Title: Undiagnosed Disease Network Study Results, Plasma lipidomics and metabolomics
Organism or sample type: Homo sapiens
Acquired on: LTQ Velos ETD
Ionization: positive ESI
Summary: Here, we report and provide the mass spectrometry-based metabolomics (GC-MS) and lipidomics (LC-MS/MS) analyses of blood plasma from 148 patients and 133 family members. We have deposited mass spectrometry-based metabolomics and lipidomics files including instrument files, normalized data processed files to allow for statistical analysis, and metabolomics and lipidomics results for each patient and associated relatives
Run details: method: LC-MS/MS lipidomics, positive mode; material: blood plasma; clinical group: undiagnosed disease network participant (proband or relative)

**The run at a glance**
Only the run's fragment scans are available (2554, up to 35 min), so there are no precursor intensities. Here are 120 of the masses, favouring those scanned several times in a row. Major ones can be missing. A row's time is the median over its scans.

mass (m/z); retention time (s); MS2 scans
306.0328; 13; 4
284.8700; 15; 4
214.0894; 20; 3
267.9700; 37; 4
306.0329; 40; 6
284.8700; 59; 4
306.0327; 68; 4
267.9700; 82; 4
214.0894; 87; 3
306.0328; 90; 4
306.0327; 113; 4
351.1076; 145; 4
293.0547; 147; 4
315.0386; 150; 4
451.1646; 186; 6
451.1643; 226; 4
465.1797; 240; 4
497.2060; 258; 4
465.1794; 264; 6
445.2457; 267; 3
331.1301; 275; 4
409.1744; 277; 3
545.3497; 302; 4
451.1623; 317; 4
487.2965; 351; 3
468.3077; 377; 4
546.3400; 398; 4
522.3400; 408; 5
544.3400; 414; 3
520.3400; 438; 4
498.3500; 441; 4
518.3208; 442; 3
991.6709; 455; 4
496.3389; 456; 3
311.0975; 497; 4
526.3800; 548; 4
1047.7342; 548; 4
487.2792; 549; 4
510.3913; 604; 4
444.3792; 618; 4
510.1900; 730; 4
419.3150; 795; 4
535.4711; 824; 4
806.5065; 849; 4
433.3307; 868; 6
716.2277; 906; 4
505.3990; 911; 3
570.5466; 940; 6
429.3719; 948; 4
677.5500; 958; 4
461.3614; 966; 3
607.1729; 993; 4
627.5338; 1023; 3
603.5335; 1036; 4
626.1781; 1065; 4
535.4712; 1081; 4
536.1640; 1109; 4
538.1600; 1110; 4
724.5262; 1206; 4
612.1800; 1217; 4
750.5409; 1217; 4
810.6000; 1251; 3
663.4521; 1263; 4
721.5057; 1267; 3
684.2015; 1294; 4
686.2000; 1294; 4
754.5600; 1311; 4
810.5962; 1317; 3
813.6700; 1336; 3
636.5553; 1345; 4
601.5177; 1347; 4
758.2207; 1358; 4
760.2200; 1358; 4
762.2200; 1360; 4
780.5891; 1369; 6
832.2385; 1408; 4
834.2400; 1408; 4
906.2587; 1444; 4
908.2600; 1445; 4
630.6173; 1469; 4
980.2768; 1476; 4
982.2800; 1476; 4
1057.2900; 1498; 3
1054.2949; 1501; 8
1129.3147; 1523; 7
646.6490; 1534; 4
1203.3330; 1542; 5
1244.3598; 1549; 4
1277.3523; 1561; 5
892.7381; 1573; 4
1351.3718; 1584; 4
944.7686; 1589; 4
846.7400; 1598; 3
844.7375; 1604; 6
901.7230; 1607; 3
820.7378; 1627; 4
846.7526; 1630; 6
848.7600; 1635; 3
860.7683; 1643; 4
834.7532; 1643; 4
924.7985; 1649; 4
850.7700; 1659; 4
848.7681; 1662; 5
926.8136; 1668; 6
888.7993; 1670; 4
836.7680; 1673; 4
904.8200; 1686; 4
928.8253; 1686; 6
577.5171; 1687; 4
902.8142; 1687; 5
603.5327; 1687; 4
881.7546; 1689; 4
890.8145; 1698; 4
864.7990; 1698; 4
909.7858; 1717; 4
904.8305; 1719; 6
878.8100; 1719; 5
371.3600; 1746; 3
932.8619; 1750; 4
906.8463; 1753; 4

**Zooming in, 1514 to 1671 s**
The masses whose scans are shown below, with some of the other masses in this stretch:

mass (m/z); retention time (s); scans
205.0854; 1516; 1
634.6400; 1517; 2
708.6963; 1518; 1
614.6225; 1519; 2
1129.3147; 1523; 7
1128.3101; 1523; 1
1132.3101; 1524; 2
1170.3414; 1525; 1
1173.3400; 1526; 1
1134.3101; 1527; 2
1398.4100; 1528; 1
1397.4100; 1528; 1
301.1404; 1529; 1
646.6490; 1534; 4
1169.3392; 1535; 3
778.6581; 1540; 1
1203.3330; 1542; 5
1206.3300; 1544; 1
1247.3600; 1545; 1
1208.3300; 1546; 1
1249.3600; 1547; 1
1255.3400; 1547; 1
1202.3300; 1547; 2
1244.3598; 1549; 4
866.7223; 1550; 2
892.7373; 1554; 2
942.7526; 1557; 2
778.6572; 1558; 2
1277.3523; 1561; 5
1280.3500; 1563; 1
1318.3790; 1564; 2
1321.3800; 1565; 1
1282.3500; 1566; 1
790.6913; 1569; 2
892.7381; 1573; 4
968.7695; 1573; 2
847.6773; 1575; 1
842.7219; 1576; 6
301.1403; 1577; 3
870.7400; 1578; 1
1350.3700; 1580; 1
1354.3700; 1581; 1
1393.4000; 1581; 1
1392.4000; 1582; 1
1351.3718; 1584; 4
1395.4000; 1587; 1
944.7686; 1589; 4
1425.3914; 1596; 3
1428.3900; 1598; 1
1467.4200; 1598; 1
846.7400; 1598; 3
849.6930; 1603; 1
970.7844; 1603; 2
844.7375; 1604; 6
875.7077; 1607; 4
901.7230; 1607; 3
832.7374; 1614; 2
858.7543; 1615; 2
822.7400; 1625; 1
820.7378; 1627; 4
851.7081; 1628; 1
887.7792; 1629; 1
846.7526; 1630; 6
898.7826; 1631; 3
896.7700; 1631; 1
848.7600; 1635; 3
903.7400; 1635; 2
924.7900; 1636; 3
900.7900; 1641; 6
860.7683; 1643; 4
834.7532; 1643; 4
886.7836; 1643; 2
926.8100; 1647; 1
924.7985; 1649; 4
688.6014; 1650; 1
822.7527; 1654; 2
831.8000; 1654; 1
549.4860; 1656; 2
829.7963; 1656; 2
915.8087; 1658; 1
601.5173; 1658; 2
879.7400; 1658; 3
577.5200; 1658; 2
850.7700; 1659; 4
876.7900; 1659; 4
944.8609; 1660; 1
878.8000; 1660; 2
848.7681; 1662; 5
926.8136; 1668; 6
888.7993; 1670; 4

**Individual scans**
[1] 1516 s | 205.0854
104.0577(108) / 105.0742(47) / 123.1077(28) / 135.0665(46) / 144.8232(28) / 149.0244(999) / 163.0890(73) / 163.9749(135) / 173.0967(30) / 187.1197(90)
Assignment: Best ion formula, uncertain: C12H13O3+. A better scan would help confirm this.

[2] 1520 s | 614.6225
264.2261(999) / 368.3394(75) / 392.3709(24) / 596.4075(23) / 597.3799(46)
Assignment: Ion formula C42H80NO+; adduct and structure open. A better scan would help confirm this. Much of the strong signal is not assigned to this ion.

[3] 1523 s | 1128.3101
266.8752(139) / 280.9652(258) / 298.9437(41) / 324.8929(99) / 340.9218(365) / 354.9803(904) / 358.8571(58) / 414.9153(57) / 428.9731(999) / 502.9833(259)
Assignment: Reads as siloxane background ion. A better scan would help confirm this. Confidence 0.93.

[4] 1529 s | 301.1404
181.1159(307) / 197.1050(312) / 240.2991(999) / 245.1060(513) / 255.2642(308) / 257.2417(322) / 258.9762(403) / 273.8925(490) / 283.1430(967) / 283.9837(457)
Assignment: Best ion formula, uncertain: C16H22NaO4+. A better scan would help confirm this. Much of the strong signal is not assigned to this ion.

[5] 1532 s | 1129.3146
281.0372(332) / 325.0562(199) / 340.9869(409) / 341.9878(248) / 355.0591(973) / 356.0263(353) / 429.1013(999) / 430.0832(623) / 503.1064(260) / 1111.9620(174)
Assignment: Reads as siloxane background ion. A better scan would help confirm this. Confidence 0.93.

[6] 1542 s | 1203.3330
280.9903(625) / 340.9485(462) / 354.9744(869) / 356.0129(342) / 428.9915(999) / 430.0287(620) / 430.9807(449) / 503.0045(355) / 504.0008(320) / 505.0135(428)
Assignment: Reads as siloxane background ion. A better scan would help confirm this. Confidence 0.93.

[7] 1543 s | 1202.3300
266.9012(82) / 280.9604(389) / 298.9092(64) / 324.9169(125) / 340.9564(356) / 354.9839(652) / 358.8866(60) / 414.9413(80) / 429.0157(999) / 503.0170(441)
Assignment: Reads as siloxane background ion. A better scan would help confirm this. Confidence 0.93.

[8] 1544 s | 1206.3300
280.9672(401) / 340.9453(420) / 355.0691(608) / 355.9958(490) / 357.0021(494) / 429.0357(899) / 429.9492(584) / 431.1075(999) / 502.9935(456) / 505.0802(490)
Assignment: Reads as siloxane background ion. A better scan would help confirm this. Confidence 0.93.

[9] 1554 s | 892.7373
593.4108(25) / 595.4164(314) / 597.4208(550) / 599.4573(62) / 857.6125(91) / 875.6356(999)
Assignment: Ion formula C57H98NO6+; adduct and structure open. A better scan would help confirm this. Much of the strong signal is not assigned to this ion.

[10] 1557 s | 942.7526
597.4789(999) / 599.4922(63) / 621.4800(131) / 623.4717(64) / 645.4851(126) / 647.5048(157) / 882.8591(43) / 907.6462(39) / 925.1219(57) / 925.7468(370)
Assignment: Ion formula C61H100NO6+; adduct and structure open.

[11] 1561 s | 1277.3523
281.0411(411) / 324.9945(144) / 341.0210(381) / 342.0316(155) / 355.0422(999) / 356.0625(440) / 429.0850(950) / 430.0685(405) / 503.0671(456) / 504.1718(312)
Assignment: Reads as siloxane background ion. A better scan would help confirm this. Confidence 0.93.

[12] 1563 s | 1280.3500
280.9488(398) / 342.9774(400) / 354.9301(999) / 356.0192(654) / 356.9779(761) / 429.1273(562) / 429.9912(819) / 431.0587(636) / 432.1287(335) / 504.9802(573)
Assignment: Reads as siloxane background ion. A better scan would help confirm this. Confidence 0.93.

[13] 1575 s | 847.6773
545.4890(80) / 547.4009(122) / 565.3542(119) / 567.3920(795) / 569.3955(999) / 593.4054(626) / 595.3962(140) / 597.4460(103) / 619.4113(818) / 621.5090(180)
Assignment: Ion formula C53H92NaO6+; adduct and structure open. A better scan would help confirm this. Much of the strong signal is not assigned to this ion.

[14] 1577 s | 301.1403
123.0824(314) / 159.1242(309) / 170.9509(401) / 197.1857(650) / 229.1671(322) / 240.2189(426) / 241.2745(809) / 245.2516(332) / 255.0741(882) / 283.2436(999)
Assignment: Best ion formula, uncertain: C16H22NaO4+. A better scan would help confirm this.

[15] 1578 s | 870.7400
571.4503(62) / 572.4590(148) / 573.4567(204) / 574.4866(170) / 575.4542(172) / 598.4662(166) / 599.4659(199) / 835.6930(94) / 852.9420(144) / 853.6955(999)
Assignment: Best ion formula, uncertain: C55H98NO6+. What was isolated is the M+2 isotope of that ion.

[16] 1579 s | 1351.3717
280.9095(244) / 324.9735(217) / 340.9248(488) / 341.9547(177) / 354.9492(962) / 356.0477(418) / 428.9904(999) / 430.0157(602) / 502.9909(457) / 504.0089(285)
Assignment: Reads as siloxane background ion. A better scan would help confirm this. Confidence 0.93.

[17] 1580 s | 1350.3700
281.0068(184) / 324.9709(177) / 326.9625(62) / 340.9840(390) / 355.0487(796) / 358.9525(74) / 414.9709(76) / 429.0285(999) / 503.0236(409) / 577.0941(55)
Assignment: Reads as siloxane background ion. A better scan would help confirm this. Confidence 0.93.

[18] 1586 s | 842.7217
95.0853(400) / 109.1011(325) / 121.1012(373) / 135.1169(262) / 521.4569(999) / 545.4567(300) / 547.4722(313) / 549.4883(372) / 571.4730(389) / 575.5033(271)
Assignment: Lipid: TG 50:5 (C53H92O6, [M+NH4]+). Only the total of carbons and double bonds is known.
Peaks: 575.5033 C37H67O4+; 571.4730 C37H63O4+; 549.4883 C35H65O4+; 547.4722 C35H63O4+; 545.4567 C35H61O4+; 521.4569 C33H61O4+; 135.1169 C10H15+; 121.1012 C9H13+; 109.1011 C8H13+; 95.0853 C7H11+

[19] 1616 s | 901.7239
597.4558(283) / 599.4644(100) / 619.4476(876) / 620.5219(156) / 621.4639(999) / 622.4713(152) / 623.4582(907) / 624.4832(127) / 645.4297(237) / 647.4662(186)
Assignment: Ion formula C57H98NaO6+; adduct and structure open. A better scan would help confirm this. Much of the strong signal is not assigned to this ion.

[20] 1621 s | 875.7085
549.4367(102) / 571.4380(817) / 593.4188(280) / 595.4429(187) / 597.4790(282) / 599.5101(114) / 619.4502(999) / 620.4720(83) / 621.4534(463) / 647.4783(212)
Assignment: Ion formula C55H96NaO6+; adduct and structure open. A better scan would help confirm this.

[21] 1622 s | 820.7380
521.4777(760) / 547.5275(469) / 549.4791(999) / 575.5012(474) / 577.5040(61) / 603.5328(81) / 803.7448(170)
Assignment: Ion formula C51H98NO6+; adduct and structure open.

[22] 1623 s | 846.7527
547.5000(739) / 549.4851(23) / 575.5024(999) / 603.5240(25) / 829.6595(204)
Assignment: Likely formula C53H96O6 ([M+NH4]+, ion C53H100NO6+). A better scan would help confirm this. Confidence 0.74.
Peaks: 575.5024 C37H67O4+

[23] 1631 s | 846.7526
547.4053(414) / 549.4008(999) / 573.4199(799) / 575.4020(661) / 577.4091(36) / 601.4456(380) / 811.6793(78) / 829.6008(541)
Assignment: Ion formula C53H100NO6+; adduct and structure open. A better scan would help confirm this. Much of the strong signal is not assigned to this ion.

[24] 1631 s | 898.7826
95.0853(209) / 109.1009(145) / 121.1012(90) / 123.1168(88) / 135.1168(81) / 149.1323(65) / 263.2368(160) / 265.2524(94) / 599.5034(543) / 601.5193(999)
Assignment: Level 3: TG 54:5 | C57H100O6 | [M+NH4]+.
Peaks: 601.5193 C39H69O4+; 599.5034 C39H67O4+; 265.2524 C18H33O+; 263.2368 C18H31O+; 149.1323 C11H17+; 135.1168 C10H15+; 123.1168 C9H15+; 121.1012 C9H13+; 109.1009 C8H13+; 95.0853 C7H11+

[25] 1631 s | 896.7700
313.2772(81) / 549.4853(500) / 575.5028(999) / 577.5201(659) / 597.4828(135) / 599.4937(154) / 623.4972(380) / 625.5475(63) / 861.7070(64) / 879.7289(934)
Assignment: Best ion formula, uncertain: C57H102NO6+.
Peaks: 599.4937 C38H65NO4+•; 577.5201 C37H69O4+; 575.5028 C37H67O4+; 549.4853 C35H65O4+

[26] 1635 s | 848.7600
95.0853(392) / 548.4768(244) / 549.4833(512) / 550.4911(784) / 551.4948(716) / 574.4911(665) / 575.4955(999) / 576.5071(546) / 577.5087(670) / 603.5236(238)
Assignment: Ion formula C53H100NO6+; adduct and structure open. What was isolated is the M+2 isotope of that ion.

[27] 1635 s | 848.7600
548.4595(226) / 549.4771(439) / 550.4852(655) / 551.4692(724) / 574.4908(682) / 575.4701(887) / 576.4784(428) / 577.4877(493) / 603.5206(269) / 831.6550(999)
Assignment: Ion formula C53H100NO6+; adduct and structure open. What was isolated is the M+2 isotope of that ion.

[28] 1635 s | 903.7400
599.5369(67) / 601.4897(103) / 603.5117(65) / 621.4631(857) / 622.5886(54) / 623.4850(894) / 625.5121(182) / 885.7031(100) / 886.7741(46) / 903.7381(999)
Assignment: Appears at about the same time as scan 24, and the two masses fit one molecule, C57H100O6, as [M+NH4]+ there and [M+Na]+ here. The ion is then C57H100NaO6+.

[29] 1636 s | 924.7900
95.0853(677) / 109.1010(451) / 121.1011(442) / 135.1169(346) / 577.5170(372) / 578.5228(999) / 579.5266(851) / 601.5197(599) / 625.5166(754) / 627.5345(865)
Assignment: Ion formula C59H104NO6+; adduct and structure open. Confidence 0.97. Likely class: Glycerolipids. What was isolated is the M+2 isotope of that ion.

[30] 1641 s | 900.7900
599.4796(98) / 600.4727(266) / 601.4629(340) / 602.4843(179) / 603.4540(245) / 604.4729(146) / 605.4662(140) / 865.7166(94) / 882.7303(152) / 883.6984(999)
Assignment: Best ion formula, uncertain: C57H104NO6+. What was isolated is the M+2 isotope of that ion.

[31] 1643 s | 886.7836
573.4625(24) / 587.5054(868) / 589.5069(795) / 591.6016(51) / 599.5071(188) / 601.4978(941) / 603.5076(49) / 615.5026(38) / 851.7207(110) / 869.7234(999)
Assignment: Ion formula C56H104NO6+; adduct and structure open. Much of the strong signal is not assigned to this ion.

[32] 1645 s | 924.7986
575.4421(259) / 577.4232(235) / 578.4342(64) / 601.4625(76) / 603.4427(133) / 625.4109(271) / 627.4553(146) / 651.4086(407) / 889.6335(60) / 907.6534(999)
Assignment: Best ion formula, uncertain: C59H106NO6+. Much of the strong signal is not assigned to this ion.

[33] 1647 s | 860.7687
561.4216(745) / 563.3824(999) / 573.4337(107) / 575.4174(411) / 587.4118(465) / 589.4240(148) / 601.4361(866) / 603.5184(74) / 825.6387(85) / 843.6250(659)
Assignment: Best ion formula, uncertain: C54H102NO6+. Much of the strong signal is not assigned to this ion.

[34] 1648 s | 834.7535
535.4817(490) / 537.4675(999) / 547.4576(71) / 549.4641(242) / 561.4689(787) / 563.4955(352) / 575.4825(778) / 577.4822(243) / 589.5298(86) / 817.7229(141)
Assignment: Ion formula C52H100NO6+; adduct and structure open. A better scan would help confirm this. Much of the strong signal is not assigned to this ion.

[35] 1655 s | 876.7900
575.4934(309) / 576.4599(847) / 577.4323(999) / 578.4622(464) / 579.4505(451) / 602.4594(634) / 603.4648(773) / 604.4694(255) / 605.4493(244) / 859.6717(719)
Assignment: Best ion formula, uncertain: C55H104NO6+. What was isolated is the M+2 isotope of that ion.

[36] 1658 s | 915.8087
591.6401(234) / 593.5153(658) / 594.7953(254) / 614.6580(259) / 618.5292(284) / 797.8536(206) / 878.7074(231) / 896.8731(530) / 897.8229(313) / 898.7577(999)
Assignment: Best ion formula, uncertain: C57H107N2O6+. Another ion of the same compound would help confirm this.

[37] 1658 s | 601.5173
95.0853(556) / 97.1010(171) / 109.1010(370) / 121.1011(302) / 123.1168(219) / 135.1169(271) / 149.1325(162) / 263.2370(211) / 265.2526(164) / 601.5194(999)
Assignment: Best ion formula, uncertain: C39H69O4+. Confidence 0.85.
Peaks: 601.5194 C39H69O4+ (precursor); 265.2526 C18H33O+; 263.2370 C18H31O+; 149.1325 C11H17+; 135.1169 C10H15+; 123.1168 C9H15+; 121.1011 C9H13+; 109.1010 C8H13+; 97.1010 C7H13+; 95.0853 C7H11+

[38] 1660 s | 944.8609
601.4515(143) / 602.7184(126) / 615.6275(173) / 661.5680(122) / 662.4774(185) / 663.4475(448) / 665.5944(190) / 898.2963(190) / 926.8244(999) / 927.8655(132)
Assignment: Best ion formula, uncertain: C60H114NO6+.

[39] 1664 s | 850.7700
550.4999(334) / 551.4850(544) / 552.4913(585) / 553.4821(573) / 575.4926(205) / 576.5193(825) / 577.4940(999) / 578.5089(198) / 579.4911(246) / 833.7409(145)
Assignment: Best ion formula, uncertain: C53H102NO6+. What was isolated is the M+2 isotope of that ion.

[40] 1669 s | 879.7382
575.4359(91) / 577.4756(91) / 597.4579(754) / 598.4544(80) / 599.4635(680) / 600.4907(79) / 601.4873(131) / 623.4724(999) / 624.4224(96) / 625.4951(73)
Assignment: Best ion formula, uncertain: C55H100NaO6+. A better scan would help confirm this.

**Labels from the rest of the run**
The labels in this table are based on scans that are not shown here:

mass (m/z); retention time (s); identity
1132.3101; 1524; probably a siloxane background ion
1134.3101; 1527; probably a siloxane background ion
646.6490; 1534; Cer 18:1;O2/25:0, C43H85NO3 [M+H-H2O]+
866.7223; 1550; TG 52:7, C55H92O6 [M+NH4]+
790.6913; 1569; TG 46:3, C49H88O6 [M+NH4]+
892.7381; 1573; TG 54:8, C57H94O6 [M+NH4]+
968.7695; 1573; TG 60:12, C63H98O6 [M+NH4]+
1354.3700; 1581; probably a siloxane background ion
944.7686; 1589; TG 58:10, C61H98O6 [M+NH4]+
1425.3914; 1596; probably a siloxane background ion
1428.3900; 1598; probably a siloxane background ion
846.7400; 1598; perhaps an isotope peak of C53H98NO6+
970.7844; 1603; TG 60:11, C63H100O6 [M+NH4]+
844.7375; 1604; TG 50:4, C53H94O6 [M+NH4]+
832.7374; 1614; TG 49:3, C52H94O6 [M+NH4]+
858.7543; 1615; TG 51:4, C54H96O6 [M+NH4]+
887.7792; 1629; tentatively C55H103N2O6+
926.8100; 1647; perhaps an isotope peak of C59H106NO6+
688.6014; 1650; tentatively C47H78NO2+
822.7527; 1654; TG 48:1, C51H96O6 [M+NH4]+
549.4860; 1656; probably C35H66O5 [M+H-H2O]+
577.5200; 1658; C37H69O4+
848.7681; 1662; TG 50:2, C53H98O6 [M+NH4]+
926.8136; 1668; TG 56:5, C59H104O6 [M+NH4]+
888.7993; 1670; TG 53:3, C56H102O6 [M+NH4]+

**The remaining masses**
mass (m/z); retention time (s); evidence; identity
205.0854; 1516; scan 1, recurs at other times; tentatively C12H13O3+ (perhaps background, or a peak's tail)
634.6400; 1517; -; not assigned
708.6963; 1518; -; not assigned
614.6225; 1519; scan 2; probably C42H80NO+ (the spectrum may be mixed)
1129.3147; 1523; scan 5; probably a siloxane background ion
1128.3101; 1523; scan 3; probably a siloxane background ion
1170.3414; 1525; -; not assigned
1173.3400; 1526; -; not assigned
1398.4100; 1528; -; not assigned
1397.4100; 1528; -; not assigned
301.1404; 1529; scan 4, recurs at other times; tentatively C16H22NaO4+ (the spectrum may be mixed) (perhaps background, or a peak's tail)
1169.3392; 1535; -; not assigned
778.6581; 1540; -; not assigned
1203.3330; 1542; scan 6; probably a siloxane background ion
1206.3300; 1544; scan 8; probably a siloxane background ion
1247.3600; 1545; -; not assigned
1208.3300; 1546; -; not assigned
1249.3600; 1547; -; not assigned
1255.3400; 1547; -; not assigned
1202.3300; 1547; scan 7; probably a siloxane background ion
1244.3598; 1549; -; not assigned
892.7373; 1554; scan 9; probably C57H98NO6+ (the spectrum may be mixed)
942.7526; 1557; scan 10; probably C61H100NO6+
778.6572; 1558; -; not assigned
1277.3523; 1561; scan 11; probably a siloxane background ion
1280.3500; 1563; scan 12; probably a siloxane background ion
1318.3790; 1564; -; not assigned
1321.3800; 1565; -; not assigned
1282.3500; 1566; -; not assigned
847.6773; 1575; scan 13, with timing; probably [M+Na]+ of the molecule that gives 842.7219 (TG 50:5)
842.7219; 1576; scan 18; TG 50:5, C53H92O6 [M+NH4]+
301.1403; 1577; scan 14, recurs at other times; tentatively C16H22NaO4+ (perhaps background, or a peak's tail)
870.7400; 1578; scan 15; perhaps an isotope peak of C55H98NO6+
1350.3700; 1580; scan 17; probably a siloxane background ion
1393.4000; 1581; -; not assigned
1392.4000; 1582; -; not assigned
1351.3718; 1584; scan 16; probably a siloxane background ion
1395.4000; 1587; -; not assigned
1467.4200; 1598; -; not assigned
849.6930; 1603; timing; probably [M+Na]+ of the molecule that gives 844.7375 (TG 50:4)
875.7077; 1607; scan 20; probably C55H96NaO6+
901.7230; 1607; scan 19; probably C57H98NaO6+ (the spectrum may be mixed)
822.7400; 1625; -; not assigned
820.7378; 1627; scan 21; probably C51H98NO6+
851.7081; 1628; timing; probably [M+Na]+ of the molecule that gives 846.7526 (C53H96O6)
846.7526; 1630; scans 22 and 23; probably C53H96O6 [M+NH4]+
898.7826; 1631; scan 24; TG 54:5, C57H100O6 [M+NH4]+
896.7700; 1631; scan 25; tentatively C57H102NO6+
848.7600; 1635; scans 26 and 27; perhaps an isotope peak of C53H100NO6+
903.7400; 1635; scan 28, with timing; probably [M+Na]+ of the molecule that gives 898.7826 (TG 54:5)
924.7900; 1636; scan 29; perhaps an isotope peak of C59H104NO6+
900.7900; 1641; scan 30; perhaps an isotope peak of C57H104NO6+
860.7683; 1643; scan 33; tentatively C54H102NO6+ (the spectrum may be mixed)
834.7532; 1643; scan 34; probably C52H100NO6+ (the spectrum may be mixed)
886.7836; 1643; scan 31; probably C56H104NO6+ (the spectrum may be mixed)
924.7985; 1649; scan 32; tentatively C59H106NO6+ (the spectrum may be mixed)
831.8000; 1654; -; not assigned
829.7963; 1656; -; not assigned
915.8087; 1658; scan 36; tentatively C57H107N2O6+
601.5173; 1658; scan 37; tentatively C39H69O4+
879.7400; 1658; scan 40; tentatively C55H100NaO6+
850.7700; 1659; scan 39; perhaps an isotope peak of C53H102NO6+
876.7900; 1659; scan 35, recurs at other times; perhaps an isotope peak of C55H104NO6+ (perhaps background, or a peak's tail)
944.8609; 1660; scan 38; tentatively C60H114NO6+
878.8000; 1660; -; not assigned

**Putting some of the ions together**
- At 1576 s, 2 masses probably come from one molecule, TG 50:5 (C53H92O6): 842.7219 [M+NH4]+ and 847.6773 [M+Na]+.
- At 1604 s, 2 masses probably come from one molecule, TG 50:4 (C53H94O6): 844.7375 [M+NH4]+ and 849.6930 [M+Na]+.
- At 1630 s, 2 masses probably come from one molecule, C53H96O6: 846.7526 [M+NH4]+ and 851.7081 [M+Na]+.
- At 1631 s, 2 masses probably come from one molecule, TG 54:5 (C57H100O6): 898.7826 [M+NH4]+ and 903.7400 [M+Na]+.